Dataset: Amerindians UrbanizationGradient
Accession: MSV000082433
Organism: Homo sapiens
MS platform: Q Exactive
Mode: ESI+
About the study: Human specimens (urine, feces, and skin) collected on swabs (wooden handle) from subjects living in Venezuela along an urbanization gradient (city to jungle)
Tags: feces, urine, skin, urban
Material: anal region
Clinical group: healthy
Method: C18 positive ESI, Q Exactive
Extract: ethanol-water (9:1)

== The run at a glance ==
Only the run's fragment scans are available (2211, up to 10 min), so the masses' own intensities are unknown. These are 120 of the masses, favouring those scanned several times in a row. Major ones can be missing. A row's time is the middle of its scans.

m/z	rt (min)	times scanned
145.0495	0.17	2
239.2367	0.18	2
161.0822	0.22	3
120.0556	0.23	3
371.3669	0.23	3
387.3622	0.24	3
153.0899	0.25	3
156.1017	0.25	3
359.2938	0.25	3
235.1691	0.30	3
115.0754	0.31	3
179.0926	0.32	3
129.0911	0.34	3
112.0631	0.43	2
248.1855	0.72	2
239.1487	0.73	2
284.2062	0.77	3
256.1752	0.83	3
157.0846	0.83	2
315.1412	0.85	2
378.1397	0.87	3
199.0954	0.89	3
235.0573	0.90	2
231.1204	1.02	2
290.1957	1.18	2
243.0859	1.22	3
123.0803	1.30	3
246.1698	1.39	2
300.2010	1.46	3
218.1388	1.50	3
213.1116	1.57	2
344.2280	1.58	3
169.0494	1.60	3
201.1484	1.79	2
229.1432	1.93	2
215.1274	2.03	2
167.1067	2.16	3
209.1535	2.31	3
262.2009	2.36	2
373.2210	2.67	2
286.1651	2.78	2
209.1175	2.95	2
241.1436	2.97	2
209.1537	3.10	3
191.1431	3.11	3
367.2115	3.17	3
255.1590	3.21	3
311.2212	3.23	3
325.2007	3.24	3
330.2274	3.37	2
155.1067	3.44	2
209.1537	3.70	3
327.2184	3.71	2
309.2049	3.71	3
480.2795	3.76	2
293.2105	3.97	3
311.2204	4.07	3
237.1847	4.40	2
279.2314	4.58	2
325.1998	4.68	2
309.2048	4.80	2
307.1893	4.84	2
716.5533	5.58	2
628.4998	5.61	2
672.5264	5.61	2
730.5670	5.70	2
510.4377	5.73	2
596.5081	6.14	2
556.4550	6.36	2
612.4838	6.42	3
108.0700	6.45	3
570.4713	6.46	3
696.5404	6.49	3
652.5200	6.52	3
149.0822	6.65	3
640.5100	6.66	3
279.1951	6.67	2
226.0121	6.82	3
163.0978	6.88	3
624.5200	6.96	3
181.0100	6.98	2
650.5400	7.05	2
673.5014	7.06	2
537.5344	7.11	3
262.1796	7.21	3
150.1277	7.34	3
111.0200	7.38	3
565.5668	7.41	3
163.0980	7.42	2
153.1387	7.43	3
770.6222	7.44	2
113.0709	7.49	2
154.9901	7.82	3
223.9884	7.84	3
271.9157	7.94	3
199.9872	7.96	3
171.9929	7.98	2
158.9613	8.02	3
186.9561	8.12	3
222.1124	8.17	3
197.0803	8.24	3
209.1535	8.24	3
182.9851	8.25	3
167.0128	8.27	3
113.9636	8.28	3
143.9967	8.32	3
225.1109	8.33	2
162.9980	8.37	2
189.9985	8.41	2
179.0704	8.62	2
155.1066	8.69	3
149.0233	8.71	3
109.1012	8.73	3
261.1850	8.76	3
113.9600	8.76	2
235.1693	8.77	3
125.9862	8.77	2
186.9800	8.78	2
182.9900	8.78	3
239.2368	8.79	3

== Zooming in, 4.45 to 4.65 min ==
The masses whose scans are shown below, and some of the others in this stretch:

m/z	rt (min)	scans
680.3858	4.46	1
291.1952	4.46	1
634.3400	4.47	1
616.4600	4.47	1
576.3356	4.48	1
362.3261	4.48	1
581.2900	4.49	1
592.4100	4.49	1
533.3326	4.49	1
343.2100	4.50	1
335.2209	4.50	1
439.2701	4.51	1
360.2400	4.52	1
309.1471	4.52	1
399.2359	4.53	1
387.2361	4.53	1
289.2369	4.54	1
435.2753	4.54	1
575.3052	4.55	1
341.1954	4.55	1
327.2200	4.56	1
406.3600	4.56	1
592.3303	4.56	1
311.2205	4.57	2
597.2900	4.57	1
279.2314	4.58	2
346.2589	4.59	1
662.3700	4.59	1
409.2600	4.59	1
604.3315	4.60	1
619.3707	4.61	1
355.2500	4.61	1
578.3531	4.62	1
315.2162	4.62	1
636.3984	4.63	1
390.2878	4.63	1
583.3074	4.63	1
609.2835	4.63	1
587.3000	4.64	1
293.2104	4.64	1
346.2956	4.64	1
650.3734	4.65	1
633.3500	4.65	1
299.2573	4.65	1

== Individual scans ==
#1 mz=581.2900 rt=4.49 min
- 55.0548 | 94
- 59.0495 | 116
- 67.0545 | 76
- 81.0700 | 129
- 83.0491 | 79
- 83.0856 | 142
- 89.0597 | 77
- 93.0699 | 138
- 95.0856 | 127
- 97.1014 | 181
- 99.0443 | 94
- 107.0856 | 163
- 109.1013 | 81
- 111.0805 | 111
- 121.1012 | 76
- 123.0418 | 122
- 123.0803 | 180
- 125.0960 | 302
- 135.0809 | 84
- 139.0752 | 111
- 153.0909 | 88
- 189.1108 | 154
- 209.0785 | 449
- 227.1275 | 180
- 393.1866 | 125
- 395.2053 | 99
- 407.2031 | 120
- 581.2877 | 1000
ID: Low-mass fragments fit 111.0805 C7H11O+, 109.1013 C8H13+, 107.0856 C8H11+, 99.0443 C5H7O2+, 97.1014 C7H13+, 95.0856 C7H11+, 93.0699 C7H9+, 89.0597 C4H9O2+, 83.0856 C6H11+, 83.0491 C5H7O+, 81.0700 C6H9+, 67.0545 C5H7+, 59.0495 C3H7O+, 55.0548 C4H7+.

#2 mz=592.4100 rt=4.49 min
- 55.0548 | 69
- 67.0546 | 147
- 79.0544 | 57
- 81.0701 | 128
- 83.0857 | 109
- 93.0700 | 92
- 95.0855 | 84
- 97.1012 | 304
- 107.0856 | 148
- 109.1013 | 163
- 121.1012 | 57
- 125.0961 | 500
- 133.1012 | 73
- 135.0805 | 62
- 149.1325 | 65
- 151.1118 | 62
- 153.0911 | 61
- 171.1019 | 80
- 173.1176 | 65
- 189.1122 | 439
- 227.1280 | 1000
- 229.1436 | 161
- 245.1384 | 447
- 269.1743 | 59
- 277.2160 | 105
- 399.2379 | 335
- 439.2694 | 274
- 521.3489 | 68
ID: Low-mass fragments fit 173.1176 C9H17O3+, 171.1019 C9H15O3+, 151.1118 C10H15O+, 149.1325 C11H17+, 109.1013 C8H13+, 107.0856 C8H11+, 97.1012 C7H13+, 95.0855 C7H11+, 93.0700 C7H9+, 83.0857 C6H11+, 81.0701 C6H9+, 79.0544 C6H7+, 67.0546 C5H7+, 55.0548 C4H7+.

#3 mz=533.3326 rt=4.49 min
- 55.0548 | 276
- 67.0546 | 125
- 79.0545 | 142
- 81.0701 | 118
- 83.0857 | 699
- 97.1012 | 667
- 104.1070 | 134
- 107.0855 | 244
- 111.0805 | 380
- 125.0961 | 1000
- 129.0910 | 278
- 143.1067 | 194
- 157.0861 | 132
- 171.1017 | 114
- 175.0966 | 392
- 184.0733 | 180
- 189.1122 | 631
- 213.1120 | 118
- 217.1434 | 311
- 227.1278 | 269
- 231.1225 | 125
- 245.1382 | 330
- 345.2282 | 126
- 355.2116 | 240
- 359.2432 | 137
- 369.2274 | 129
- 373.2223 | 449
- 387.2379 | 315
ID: Tentative composition C27H49O10+.
Peak assignments: m/z 387.2379 C20H35O7+ (loss of C7H14O3); m/z 373.2223 C19H33O7+ (loss of C8H16O3); m/z 369.2274 C20H33O6+ (loss of C7H16O4); m/z 359.2432 C19H35O6+ (loss of C8H14O4); m/z 355.2116 C19H31O6+ (loss of C8H18O4); m/z 345.2282 C18H33O6+ (loss of C9H16O4); m/z 245.1382 C12H21O5+; m/z 231.1225 C11H19O5+; m/z 227.1278 C12H19O4+; m/z 217.1434 C11H21O4+; m/z 213.1120 C11H17O4+; m/z 189.1122 C9H17O4+; m/z 175.0966 C8H15O4+; m/z 171.1017 C9H15O3+; m/z 157.0861 C8H13O3+; m/z 143.1067 C8H15O2+; m/z 129.0910 C7H13O2+; m/z 111.0805 C7H11O+; m/z 107.0855 C8H11+; m/z 97.1012 C7H13+; m/z 83.0857 C6H11+; m/z 81.0701 C6H9+; m/z 79.0545 C6H7+; m/z 67.0546 C5H7+; m/z 55.0548 C4H7+

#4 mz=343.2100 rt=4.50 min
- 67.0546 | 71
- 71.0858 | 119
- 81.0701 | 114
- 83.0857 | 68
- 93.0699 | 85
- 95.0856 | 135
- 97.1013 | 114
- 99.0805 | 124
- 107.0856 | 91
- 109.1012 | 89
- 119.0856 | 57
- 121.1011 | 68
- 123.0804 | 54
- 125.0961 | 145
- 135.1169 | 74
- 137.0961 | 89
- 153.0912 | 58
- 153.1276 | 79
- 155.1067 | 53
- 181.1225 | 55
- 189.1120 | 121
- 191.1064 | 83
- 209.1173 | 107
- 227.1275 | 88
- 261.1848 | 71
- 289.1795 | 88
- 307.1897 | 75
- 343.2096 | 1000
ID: Tentative composition C18H31O6+. This ion alone may not settle the call.
Peak assignments: m/z 343.2096 C18H31O6+ precursor; m/z 307.1897 C18H27O4+ (loss of 2 H2O); m/z 289.1795 C18H25O3+ (loss of 3 H2O); m/z 261.1848 C17H25O2+; m/z 227.1275 C12H19O4+ (loss of C6H12O2); m/z 209.1173 C12H17O3+ (loss of C6H14O3); m/z 189.1120 C9H17O4+ (loss of C9H14O2); m/z 181.1225 C11H17O2+ (loss of C7H14O4); m/z 155.1067 C9H15O2+ (loss of C9H16O4); m/z 153.1276 C10H17O+ (loss of C8H14O5); m/z 153.0912 C9H13O2+ (loss of C9H18O4); m/z 137.0961 C9H13O+; m/z 135.1169 C10H15+; m/z 119.0856 C9H11+; m/z 109.1012 C8H13+; m/z 107.0856 C8H11+; m/z 99.0805 C6H11O+; m/z 97.1013 C7H13+; m/z 95.0856 C7H11+; m/z 93.0699 C7H9+; m/z 83.0857 C6H11+; m/z 81.0701 C6H9+; m/z 71.0858 C5H11+; m/z 67.0546 C5H7+

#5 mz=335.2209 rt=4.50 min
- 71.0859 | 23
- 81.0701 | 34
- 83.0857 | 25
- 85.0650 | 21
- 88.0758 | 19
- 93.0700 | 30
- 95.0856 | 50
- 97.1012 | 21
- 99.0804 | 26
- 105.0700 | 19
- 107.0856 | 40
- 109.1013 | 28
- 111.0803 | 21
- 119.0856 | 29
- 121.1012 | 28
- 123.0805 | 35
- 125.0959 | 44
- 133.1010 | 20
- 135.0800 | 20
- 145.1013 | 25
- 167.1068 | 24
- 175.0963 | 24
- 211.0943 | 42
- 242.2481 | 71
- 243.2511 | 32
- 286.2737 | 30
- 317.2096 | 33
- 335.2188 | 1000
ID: Ion C18H32NaO4+, likely [M+Na]+ of C18H32O4; structure open.
Peak assignments: m/z 335.2188 C18H32NaO4+ precursor; m/z 317.2096 C18H30NaO3+ (loss of H2O); m/z 211.0943 C9H16NaO4+ (loss of C9H16); m/z 175.0963 C8H15O4+ (loss of C10H17Na); m/z 167.1068 C10H15O2+ (loss of C8H17NaO2); m/z 145.1013 C11H13+; m/z 119.0856 C9H11+; m/z 111.0803 C7H11O+; m/z 109.1013 C8H13+; m/z 107.0856 C8H11+; m/z 105.0700 C8H9+; m/z 99.0804 C6H11O+; m/z 97.1012 C7H13+; m/z 95.0856 C7H11+; m/z 93.0700 C7H9+; m/z 85.0650 C5H9O+; m/z 83.0857 C6H11+; m/z 81.0701 C6H9+; m/z 71.0859 C5H11+

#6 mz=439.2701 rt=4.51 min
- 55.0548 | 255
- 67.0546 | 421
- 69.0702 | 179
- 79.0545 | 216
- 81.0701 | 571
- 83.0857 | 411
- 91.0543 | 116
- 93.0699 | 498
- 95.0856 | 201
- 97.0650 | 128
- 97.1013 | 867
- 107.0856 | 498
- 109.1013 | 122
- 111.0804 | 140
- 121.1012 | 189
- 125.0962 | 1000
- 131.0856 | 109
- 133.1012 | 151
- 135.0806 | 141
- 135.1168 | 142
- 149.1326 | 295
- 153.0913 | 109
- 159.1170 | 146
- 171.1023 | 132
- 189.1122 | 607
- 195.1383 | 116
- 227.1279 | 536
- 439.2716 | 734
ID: Tentative composition C24H39O7+.
Peak assignments: m/z 439.2716 C24H39O7+ precursor; m/z 227.1279 C12H19O4+; m/z 195.1383 C12H19O2+; m/z 189.1122 C9H17O4+; m/z 171.1023 C9H15O3+; m/z 159.1170 C12H15+; m/z 153.0913 C9H13O2+; m/z 149.1326 C11H17+; m/z 135.1168 C10H15+; m/z 131.0856 C10H11+; m/z 111.0804 C7H11O+; m/z 109.1013 C8H13+; m/z 107.0856 C8H11+; m/z 97.1013 C7H13+; m/z 97.0650 C6H9O+; m/z 95.0856 C7H11+; m/z 93.0699 C7H9+; m/z 91.0543 C7H7+; m/z 83.0857 C6H11+; m/z 81.0701 C6H9+; m/z 79.0545 C6H7+; m/z 69.0702 C5H9+; m/z 67.0546 C5H7+; m/z 55.0548 C4H7+

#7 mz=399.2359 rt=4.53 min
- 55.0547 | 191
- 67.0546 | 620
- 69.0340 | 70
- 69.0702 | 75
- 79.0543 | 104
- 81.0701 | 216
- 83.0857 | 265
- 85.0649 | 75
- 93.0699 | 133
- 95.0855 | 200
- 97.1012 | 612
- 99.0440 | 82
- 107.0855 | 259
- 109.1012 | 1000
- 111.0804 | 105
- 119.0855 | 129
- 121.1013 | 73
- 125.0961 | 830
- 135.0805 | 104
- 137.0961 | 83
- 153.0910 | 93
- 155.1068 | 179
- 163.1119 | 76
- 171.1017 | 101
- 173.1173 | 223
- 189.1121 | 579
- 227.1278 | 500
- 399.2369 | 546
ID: Tentative composition C21H35O7+. A better scan would help confirm this.
Peak assignments: m/z 399.2369 C21H35O7+ precursor; m/z 227.1278 C12H19O4+ (loss of C9H16O3); m/z 189.1121 C9H17O4+; m/z 173.1173 C9H17O3+; m/z 171.1017 C9H15O3+; m/z 163.1119 C11H15O+; m/z 155.1068 C9H15O2+; m/z 153.0910 C9H13O2+; m/z 137.0961 C9H13O+; m/z 119.0855 C9H11+; m/z 111.0804 C7H11O+; m/z 109.1012 C8H13+; m/z 107.0855 C8H11+; m/z 99.0440 C5H7O2+; m/z 97.1012 C7H13+; m/z 95.0855 C7H11+; m/z 93.0699 C7H9+; m/z 85.0649 C5H9O+; m/z 83.0857 C6H11+; m/z 81.0701 C6H9+; m/z 79.0543 C6H7+; m/z 69.0702 C5H9+; m/z 69.0340 C4H5O+; m/z 67.0546 C5H7+; m/z 55.0547 C4H7+

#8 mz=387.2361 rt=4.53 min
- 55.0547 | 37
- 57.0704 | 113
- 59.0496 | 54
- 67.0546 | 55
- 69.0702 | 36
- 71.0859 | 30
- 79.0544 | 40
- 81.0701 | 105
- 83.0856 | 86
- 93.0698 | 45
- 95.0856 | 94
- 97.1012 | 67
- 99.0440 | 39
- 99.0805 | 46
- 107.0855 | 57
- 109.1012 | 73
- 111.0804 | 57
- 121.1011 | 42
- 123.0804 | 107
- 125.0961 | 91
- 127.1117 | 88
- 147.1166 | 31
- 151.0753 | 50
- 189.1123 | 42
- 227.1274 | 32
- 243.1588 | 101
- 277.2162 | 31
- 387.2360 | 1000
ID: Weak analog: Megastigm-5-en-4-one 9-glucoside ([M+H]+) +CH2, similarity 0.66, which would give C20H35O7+. Ranked ion formulas (unconfirmed): C20H35O7+ 0.44. Low-mass fragments fit 147.1166 C11H15+, 109.1012 C8H13+, 107.0855 C8H11+, 99.0805 C6H11O+, 97.1012 C7H13+, 95.0856 C7H11+, 93.0698 C7H9+, 83.0856 C6H11+, 81.0701 C6H9+, 79.0544 C6H7+, 71.0859 C5H11+, 69.0702 C5H9+, 67.0546 C5H7+, 59.0496 C3H7O+, 57.0704 C4H9+, 55.0547 C4H7+.

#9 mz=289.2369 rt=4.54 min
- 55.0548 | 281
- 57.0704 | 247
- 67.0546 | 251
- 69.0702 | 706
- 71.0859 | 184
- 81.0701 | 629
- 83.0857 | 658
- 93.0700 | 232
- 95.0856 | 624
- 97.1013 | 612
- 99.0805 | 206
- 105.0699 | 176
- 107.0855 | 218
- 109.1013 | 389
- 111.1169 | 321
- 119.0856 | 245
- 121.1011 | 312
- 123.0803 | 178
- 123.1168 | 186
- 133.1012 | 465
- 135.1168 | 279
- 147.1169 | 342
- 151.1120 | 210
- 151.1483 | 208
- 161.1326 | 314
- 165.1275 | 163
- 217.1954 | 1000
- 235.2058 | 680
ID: Ion C16H33O4+, likely [M+H]+ of C16H32O4; structure open. Likely class: Fatty Acyls.
Structure candidates for C16H32O4 [M+H]+, most likely first: 10,16-dihydroxyhexadecanoic acid, O=C(O)CCCCCCCCC(O)CCCCCCO (0.13); 9,16-dihydroxy-palmitic acid, O=C(O)CCCCCCCC(O)CCCCCCCO (0.05); 11,16-dihydroxyhexadecanoic acid, O=C(O)CCCCCCCCCC(O)CCCCCO (0.03); not listed (0.79)
Peak assignments: m/z 235.2058 C16H27O+ (loss of 3 H2O); m/z 217.1954 C16H25+; m/z 151.1483 C11H19+; m/z 151.1120 C10H15O+; m/z 147.1169 C11H15+; m/z 135.1168 C10H15+; m/z 123.1168 C9H15+; m/z 119.0856 C9H11+; m/z 111.1169 C8H15+ (loss of C8H18O4); m/z 109.1013 C8H13+; m/z 107.0855 C8H11+; m/z 105.0699 C8H9+; m/z 99.0805 C6H11O+ (loss of C10H22O3); m/z 97.1013 C7H13+ (loss of C9H20O4); m/z 95.0856 C7H11+; m/z 93.0700 C7H9+; m/z 83.0857 C6H11+; m/z 81.0701 C6H9+; m/z 71.0859 C5H11+; m/z 69.0702 C5H9+; m/z 67.0546 C5H7+; m/z 57.0704 C4H9+; m/z 55.0548 C4H7+

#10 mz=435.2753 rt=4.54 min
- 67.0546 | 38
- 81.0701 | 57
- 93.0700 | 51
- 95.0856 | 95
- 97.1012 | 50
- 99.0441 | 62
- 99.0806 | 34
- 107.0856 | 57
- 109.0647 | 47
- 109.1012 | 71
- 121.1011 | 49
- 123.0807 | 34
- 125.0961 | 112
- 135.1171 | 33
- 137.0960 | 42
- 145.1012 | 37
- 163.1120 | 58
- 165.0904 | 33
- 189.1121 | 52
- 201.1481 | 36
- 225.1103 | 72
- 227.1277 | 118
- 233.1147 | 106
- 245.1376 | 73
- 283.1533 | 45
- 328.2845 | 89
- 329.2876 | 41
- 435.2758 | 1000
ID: Composition C25H39O6+; not identified further. A better scan would help confirm this.
Peak assignments: m/z 435.2758 C25H39O6+ precursor; m/z 283.1533 C15H23O5+ (loss of C10H16O); m/z 245.1376 C12H21O5+ (loss of C13H18O); m/z 227.1277 C12H19O4+; m/z 201.1481 C11H21O3+; m/z 189.1121 C9H17O4+; m/z 165.0904 C10H13O2+; m/z 163.1120 C11H15O+; m/z 145.1012 C11H13+; m/z 137.0960 C9H13O+; m/z 135.1171 C10H15+; m/z 109.1012 C8H13+; m/z 109.0647 C7H9O+; m/z 107.0856 C8H11+; m/z 99.0806 C6H11O+; m/z 99.0441 C5H7O2+; m/z 97.1012 C7H13+; m/z 95.0856 C7H11+; m/z 93.0700 C7H9+; m/z 81.0701 C6H9+; m/z 67.0546 C5H7+

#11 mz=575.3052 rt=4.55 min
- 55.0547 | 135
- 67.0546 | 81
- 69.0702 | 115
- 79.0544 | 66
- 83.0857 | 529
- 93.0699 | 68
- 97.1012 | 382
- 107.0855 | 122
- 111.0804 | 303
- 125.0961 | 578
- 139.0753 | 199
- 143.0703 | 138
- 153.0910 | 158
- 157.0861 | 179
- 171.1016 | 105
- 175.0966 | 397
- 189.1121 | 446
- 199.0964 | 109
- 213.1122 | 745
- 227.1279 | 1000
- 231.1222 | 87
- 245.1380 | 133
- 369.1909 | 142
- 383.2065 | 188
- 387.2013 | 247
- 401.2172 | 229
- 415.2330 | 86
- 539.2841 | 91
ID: Tentative composition C28H47O12+.
Peak assignments: m/z 539.2841 C28H43O10+ (loss of 2 H2O); m/z 415.2330 C21H35O8+ (loss of C7H12O4); m/z 401.2172 C20H33O8+ (loss of C8H14O4); m/z 387.2013 C19H31O8+ (loss of C9H16O4); m/z 383.2065 C20H31O7+ (loss of C8H16O5); m/z 369.1909 C19H29O7+; m/z 245.1380 C12H21O5+; m/z 231.1222 C11H19O5+; m/z 227.1279 C12H19O4+; m/z 213.1122 C11H17O4+; m/z 199.0964 C10H15O4+; m/z 189.1121 C9H17O4+; m/z 175.0966 C8H15O4+; m/z 171.1016 C9H15O3+; m/z 157.0861 C8H13O3+; m/z 153.0910 C9H13O2+; m/z 143.0703 C7H11O3+; m/z 139.0753 C8H11O2+; m/z 111.0804 C7H11O+; m/z 107.0855 C8H11+; m/z 97.1012 C7H13+; m/z 93.0699 C7H9+; m/z 83.0857 C6H11+; m/z 79.0544 C6H7+; m/z 69.0702 C5H9+; m/z 67.0546 C5H7+; m/z 55.0547 C4H7+

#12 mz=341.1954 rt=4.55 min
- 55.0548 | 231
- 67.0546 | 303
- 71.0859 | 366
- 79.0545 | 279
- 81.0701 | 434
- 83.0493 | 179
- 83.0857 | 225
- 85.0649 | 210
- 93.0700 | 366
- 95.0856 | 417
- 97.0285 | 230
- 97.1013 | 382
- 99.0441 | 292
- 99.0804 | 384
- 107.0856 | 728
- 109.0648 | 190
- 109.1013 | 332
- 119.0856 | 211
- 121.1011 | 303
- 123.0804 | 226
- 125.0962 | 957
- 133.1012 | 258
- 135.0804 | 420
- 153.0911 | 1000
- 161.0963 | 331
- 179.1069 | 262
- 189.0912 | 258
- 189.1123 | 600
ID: Tentative composition C18H29O6+. A better scan would help confirm this.
Peak assignments: m/z 189.1123 C9H17O4+ (loss of C9H12O2); m/z 179.1069 C11H15O2+ (loss of C7H14O4); m/z 161.0963 C11H13O+ (loss of C7H16O5); m/z 153.0911 C9H13O2+ (loss of C9H16O4); m/z 119.0856 C9H11+; m/z 109.1013 C8H13+; m/z 109.0648 C7H9O+; m/z 107.0856 C8H11+; m/z 99.0804 C6H11O+; m/z 99.0441 C5H7O2+; m/z 97.1013 C7H13+; m/z 97.0285 C5H5O2+; m/z 95.0856 C7H11+; m/z 93.0700 C7H9+; m/z 85.0649 C5H9O+; m/z 83.0857 C6H11+; m/z 83.0493 C5H7O+; m/z 81.0701 C6H9+; m/z 79.0545 C6H7+; m/z 71.0859 C5H11+; m/z 67.0546 C5H7+; m/z 55.0548 C4H7+

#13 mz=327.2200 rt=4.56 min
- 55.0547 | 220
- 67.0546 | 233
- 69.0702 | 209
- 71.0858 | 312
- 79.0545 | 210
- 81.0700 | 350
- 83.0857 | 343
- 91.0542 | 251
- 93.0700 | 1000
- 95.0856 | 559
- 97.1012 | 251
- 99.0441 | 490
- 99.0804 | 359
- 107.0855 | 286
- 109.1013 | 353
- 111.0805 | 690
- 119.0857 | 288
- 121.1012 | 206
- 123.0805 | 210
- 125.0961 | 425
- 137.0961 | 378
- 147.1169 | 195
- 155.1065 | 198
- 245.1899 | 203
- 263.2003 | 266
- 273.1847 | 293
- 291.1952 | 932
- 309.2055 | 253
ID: Low-mass fragments fit 147.1169 C11H15+, 119.0857 C9H11+, 111.0805 C7H11O+, 109.1013 C8H13+, 107.0855 C8H11+, 99.0804 C6H11O+, 99.0441 C5H7O2+, 97.1012 C7H13+, 95.0856 C7H11+, 93.0700 C7H9+, 91.0542 C7H7+, 83.0857 C6H11+, 81.0700 C6H9+, 79.0545 C6H7+, 71.0858 C5H11+, 69.0702 C5H9+, 67.0546 C5H7+, 55.0547 C4H7+.

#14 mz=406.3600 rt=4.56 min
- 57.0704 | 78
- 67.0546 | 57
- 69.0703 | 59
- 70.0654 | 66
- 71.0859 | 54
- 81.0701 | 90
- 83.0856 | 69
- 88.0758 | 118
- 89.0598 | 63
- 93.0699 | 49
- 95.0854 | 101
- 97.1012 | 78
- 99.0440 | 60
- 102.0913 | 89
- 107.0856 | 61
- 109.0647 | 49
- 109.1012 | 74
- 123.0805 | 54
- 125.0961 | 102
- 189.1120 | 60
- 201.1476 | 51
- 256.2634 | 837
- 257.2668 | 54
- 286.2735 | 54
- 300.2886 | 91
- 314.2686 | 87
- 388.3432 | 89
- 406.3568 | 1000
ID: Low-mass fragments fit 109.1012 C8H13+, 107.0856 C8H11+, 97.1012 C7H13+, 95.0854 C7H11+, 93.0699 C7H9+, 89.0598 C4H9O2+, 88.0758 C4H10NO+, 83.0856 C6H11+, 81.0701 C6H9+, 71.0859 C5H11+, 70.0654 C4H8N+, 69.0703 C5H9+, 67.0546 C5H7+, 57.0704 C4H9+.

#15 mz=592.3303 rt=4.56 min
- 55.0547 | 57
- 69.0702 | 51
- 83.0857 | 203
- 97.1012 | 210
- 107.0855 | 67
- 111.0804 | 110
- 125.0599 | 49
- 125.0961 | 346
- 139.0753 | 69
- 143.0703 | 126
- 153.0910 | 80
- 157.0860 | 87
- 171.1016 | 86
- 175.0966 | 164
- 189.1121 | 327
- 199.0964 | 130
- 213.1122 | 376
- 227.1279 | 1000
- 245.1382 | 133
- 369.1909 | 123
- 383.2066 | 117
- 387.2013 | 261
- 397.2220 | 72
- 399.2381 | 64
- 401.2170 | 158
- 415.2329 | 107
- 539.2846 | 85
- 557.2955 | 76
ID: Tentative composition C28H50NO12+.
Peak assignments: m/z 557.2955 C28H45O11+ (loss of H2O + NH3); m/z 539.2846 C28H43O10+ (loss of 2 H2O + NH3); m/z 415.2329 C21H35O8+ (loss of C7H15NO4); m/z 401.2170 C20H33O8+ (loss of C8H17NO4); m/z 399.2381 C21H35O7+ (loss of C7H15NO5); m/z 397.2220 C21H33O7+ (loss of C7H17NO5); m/z 387.2013 C19H31O8+; m/z 383.2066 C20H31O7+; m/z 369.1909 C19H29O7+; m/z 245.1382 C12H21O5+; m/z 227.1279 C12H19O4+; m/z 213.1122 C11H17O4+; m/z 199.0964 C10H15O4+; m/z 189.1121 C9H17O4+; m/z 175.0966 C8H15O4+; m/z 171.1016 C9H15O3+; m/z 157.0860 C8H13O3+; m/z 153.0910 C9H13O2+; m/z 143.0703 C7H11O3+; m/z 139.0753 C8H11O2+; m/z 125.0599 C7H9O2+; m/z 111.0804 C7H11O+; m/z 107.0855 C8H11+; m/z 97.1012 C7H13+; m/z 83.0857 C6H11+; m/z 69.0702 C5H9+; m/z 55.0547 C4H7+

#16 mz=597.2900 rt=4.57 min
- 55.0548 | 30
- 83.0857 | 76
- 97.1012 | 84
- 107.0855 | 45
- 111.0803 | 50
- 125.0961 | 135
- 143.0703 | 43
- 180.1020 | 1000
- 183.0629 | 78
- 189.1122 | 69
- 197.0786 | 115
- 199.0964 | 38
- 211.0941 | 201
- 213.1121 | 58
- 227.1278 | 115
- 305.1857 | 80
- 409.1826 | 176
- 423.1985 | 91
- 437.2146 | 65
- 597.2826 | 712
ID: Low-mass fragments fit 97.1012 C7H13+, 83.0857 C6H11+.

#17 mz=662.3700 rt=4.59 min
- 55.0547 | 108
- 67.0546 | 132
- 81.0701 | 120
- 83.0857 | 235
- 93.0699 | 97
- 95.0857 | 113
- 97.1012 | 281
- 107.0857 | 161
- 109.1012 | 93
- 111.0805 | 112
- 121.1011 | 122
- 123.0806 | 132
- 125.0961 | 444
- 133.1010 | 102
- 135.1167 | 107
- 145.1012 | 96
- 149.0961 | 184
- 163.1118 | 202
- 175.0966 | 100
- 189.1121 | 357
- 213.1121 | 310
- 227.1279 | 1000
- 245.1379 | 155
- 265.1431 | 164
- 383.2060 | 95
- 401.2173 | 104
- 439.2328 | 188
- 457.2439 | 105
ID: Tentative composition C32H56NO13+.
Peak assignments: m/z 457.2439 C23H37O9+; m/z 439.2328 C23H35O8+; m/z 401.2173 C20H33O8+; m/z 383.2060 C20H31O7+; m/z 265.1431 C15H21O4+; m/z 245.1379 C12H21O5+; m/z 227.1279 C12H19O4+; m/z 213.1121 C11H17O4+; m/z 189.1121 C9H17O4+; m/z 175.0966 C8H15O4+; m/z 163.1118 C11H15O+; m/z 149.0961 C10H13O+; m/z 145.1012 C11H13+; m/z 135.1167 C10H15+; m/z 111.0805 C7H11O+; m/z 109.1012 C8H13+; m/z 107.0857 C8H11+; m/z 97.1012 C7H13+; m/z 95.0857 C7H11+; m/z 93.0699 C7H9+; m/z 83.0857 C6H11+; m/z 81.0701 C6H9+; m/z 67.0546 C5H7+; m/z 55.0547 C4H7+

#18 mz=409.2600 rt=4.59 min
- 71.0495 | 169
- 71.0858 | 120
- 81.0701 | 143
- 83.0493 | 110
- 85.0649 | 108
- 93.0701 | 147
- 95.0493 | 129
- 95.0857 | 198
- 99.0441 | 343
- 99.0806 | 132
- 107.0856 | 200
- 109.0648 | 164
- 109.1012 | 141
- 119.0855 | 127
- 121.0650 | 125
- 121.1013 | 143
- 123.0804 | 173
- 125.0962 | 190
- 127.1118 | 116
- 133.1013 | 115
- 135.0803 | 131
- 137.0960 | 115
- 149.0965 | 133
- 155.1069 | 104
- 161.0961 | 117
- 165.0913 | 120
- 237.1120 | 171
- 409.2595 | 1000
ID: Tentative composition C23H37O6+. This spectrum alone may not be enough to confirm it.
Peak assignments: m/z 409.2595 C23H37O6+ precursor; m/z 237.1120 C13H17O4+ (loss of C10H20O2); m/z 165.0913 C10H13O2+; m/z 161.0961 C11H13O+; m/z 155.1069 C9H15O2+; m/z 149.0965 C10H13O+; m/z 137.0960 C9H13O+; m/z 127.1118 C8H15O+; m/z 121.0650 C8H9O+; m/z 119.0855 C9H11+; m/z 109.1012 C8H13+; m/z 109.0648 C7H9O+; m/z 107.0856 C8H11+; m/z 99.0806 C6H11O+; m/z 99.0441 C5H7O2+; m/z 95.0857 C7H11+; m/z 95.0493 C6H7O+; m/z 93.0701 C7H9+; m/z 85.0649 C5H9O+; m/z 83.0493 C5H7O+; m/z 81.0701 C6H9+; m/z 71.0858 C5H11+; m/z 71.0495 C4H7O+

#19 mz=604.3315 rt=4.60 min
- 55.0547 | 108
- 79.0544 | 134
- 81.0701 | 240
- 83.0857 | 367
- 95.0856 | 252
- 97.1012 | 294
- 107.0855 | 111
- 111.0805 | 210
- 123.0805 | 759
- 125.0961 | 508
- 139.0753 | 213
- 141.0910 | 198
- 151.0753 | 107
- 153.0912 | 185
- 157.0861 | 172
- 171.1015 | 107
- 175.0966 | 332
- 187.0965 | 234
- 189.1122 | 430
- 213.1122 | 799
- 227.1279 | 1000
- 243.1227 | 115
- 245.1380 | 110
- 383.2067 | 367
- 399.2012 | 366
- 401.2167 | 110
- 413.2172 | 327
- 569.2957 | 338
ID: Ranked ion formulas (unconfirmed): C29H50NO12+ 0.54. Assuming C29H50NO12+: fragments: 569.2957 C29H45O11+, 413.2172 C21H33O8+, 401.2167 C20H33O8+, 399.2012 C20H31O8+, 383.2067 C20H31O7+, 245.1380 C12H21O5+, 243.1227 C12H19O5+, 227.1279 C12H19O4+, 213.1122 C11H17O4+, 189.1122 C9H17O4+, 187.0965 C9H15O4+, 175.0966 C8H15O4+, 171.1015 C9H15O3+, 157.0861 C8H13O3+, 153.0912 C9H13O2+, 151.0753 C9H11O2+, 141.0910 C8H13O2+, 139.0753 C8H11O2+, 111.0805 C7H11O+, 107.0855 C8H11+, 97.1012 C7H13+, 95.0856 C7H11+, 83.0857 C6H11+, 81.0701 C6H9+, 79.0544 C6H7+, 55.0547 C4H7+. Neutral losses: H2O + NH3 to 569.2957.

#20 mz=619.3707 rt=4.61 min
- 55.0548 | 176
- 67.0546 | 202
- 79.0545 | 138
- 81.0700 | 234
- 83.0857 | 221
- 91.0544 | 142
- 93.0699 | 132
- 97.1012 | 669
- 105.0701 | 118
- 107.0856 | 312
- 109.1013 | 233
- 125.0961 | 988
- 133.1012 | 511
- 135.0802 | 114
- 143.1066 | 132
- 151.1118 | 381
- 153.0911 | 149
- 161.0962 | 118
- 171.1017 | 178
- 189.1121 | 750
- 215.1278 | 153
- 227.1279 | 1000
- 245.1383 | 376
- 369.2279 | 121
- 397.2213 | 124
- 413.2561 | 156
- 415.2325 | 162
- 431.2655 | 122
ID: Tentative composition C31H55O12+. This ion alone may not settle the call.
Peak assignments: m/z 431.2655 C22H39O8+ (loss of C9H16O4); m/z 415.2325 C21H35O8+; m/z 397.2213 C21H33O7+; m/z 369.2279 C20H33O6+; m/z 245.1383 C12H21O5+; m/z 227.1279 C12H19O4+; m/z 215.1278 C11H19O4+; m/z 189.1121 C9H17O4+; m/z 171.1017 C9H15O3+; m/z 161.0962 C11H13O+; m/z 153.0911 C9H13O2+; m/z 151.1118 C10H15O+; m/z 143.1066 C8H15O2+; m/z 109.1013 C8H13+; m/z 107.0856 C8H11+; m/z 105.0701 C8H9+; m/z 97.1012 C7H13+; m/z 93.0699 C7H9+; m/z 91.0544 C7H7+; m/z 83.0857 C6H11+; m/z 81.0700 C6H9+; m/z 79.0545 C6H7+; m/z 67.0546 C5H7+; m/z 55.0548 C4H7+

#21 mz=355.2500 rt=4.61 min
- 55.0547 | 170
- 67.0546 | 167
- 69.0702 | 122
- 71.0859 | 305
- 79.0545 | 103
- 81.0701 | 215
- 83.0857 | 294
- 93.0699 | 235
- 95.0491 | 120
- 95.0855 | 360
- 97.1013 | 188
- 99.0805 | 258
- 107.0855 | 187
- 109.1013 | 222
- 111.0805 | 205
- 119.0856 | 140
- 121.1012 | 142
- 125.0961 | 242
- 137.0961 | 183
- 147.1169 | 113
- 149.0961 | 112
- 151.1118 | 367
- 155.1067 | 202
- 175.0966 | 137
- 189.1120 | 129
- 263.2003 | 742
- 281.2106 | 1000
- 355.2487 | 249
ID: Ion C20H35O5+, likely [M+H]+ of C20H34O5; structure open.
Peak assignments: m/z 355.2487 C20H35O5+ precursor; m/z 281.2106 C17H29O3+ (loss of C3H6O2); m/z 263.2003 C17H27O2+ (loss of C3H8O3); m/z 189.1120 C9H17O4+ (loss of C11H18O); m/z 175.0966 C8H15O4+ (loss of C12H20O); m/z 155.1067 C9H15O2+; m/z 151.1118 C10H15O+; m/z 149.0961 C10H13O+; m/z 147.1169 C11H15+; m/z 137.0961 C9H13O+; m/z 119.0856 C9H11+; m/z 111.0805 C7H11O+; m/z 109.1013 C8H13+; m/z 107.0855 C8H11+; m/z 99.0805 C6H11O+; m/z 97.1013 C7H13+; m/z 95.0855 C7H11+; m/z 95.0491 C6H7O+; m/z 93.0699 C7H9+; m/z 83.0857 C6H11+; m/z 81.0701 C6H9+; m/z 79.0545 C6H7+; m/z 71.0859 C5H11+; m/z 69.0702 C5H9+; m/z 67.0546 C5H7+; m/z 55.0547 C4H7+

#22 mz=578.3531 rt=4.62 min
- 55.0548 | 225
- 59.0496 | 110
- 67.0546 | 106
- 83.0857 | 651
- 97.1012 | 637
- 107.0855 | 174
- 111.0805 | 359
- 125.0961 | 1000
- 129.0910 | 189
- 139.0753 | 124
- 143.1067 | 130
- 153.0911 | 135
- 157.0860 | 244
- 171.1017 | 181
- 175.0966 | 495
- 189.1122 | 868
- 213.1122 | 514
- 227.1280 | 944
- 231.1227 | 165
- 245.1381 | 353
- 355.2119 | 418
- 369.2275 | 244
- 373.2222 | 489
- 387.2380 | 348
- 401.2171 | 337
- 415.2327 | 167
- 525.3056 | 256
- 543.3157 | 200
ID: Tentative composition C28H52NO11+.
Peak assignments: m/z 543.3157 C28H47O10+ (loss of H2O + NH3); m/z 525.3056 C28H45O9+ (loss of 2 H2O + NH3); m/z 415.2327 C21H35O8+ (loss of C7H17NO3); m/z 401.2171 C20H33O8+ (loss of C8H19NO3); m/z 387.2380 C20H35O7+ (loss of C8H17NO4); m/z 373.2222 C19H33O7+; m/z 369.2275 C20H33O6+; m/z 355.2119 C19H31O6+; m/z 245.1381 C12H21O5+; m/z 231.1227 C11H19O5+; m/z 227.1280 C12H19O4+; m/z 213.1122 C11H17O4+; m/z 189.1122 C9H17O4+; m/z 175.0966 C8H15O4+; m/z 171.1017 C9H15O3+; m/z 157.0860 C8H13O3+; m/z 153.0911 C9H13O2+; m/z 143.1067 C8H15O2+; m/z 139.0753 C8H11O2+; m/z 129.0910 C7H13O2+; m/z 111.0805 C7H11O+; m/z 107.0855 C8H11+; m/z 97.1012 C7H13+; m/z 83.0857 C6H11+; m/z 67.0546 C5H7+; m/z 59.0496 C3H7O+; m/z 55.0548 C4H7+

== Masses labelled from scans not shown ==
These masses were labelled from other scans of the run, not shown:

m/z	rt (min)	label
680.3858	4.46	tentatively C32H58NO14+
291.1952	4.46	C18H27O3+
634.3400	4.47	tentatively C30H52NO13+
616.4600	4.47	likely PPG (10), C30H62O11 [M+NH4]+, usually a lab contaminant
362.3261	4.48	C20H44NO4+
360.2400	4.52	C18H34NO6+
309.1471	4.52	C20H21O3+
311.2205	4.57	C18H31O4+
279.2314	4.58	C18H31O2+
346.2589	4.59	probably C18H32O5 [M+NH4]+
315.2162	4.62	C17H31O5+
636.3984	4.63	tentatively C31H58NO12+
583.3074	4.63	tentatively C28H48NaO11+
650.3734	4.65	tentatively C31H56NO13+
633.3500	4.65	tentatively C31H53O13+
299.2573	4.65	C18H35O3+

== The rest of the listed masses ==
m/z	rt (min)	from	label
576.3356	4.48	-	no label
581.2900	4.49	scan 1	no label
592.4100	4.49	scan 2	no label
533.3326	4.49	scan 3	tentatively C27H49O10+
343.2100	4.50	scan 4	tentatively C18H31O6+
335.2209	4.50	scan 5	probably C18H32O4 [M+Na]+
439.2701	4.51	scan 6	tentatively C24H39O7+
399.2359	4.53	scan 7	tentatively C21H35O7+
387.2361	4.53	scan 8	no label
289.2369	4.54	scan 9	probably C16H32O4 [M+H]+
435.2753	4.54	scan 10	probably C25H39O6+
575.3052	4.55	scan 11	tentatively C28H47O12+
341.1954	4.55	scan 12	tentatively C18H29O6+
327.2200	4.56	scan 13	no label
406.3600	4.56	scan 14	no label
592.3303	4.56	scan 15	tentatively C28H50NO12+
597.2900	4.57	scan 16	no label
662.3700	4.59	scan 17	tentatively C32H56NO13+
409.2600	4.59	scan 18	tentatively C23H37O6+
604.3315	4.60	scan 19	no label
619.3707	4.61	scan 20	tentatively C31H55O12+
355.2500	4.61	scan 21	probably C20H34O5 [M+H]+
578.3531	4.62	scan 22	tentatively C28H52NO11+
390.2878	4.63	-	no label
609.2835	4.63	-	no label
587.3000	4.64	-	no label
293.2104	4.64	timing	probably [M+H-2H2O]+ of the molecule that gives 346.2589 (C18H32O5)
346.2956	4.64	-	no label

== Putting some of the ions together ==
- At 4.59 min, 2 masses probably come from one molecule, C18H32O5: 346.2589 [M+NH4]+ and 293.2104 [M+H-2H2O]+.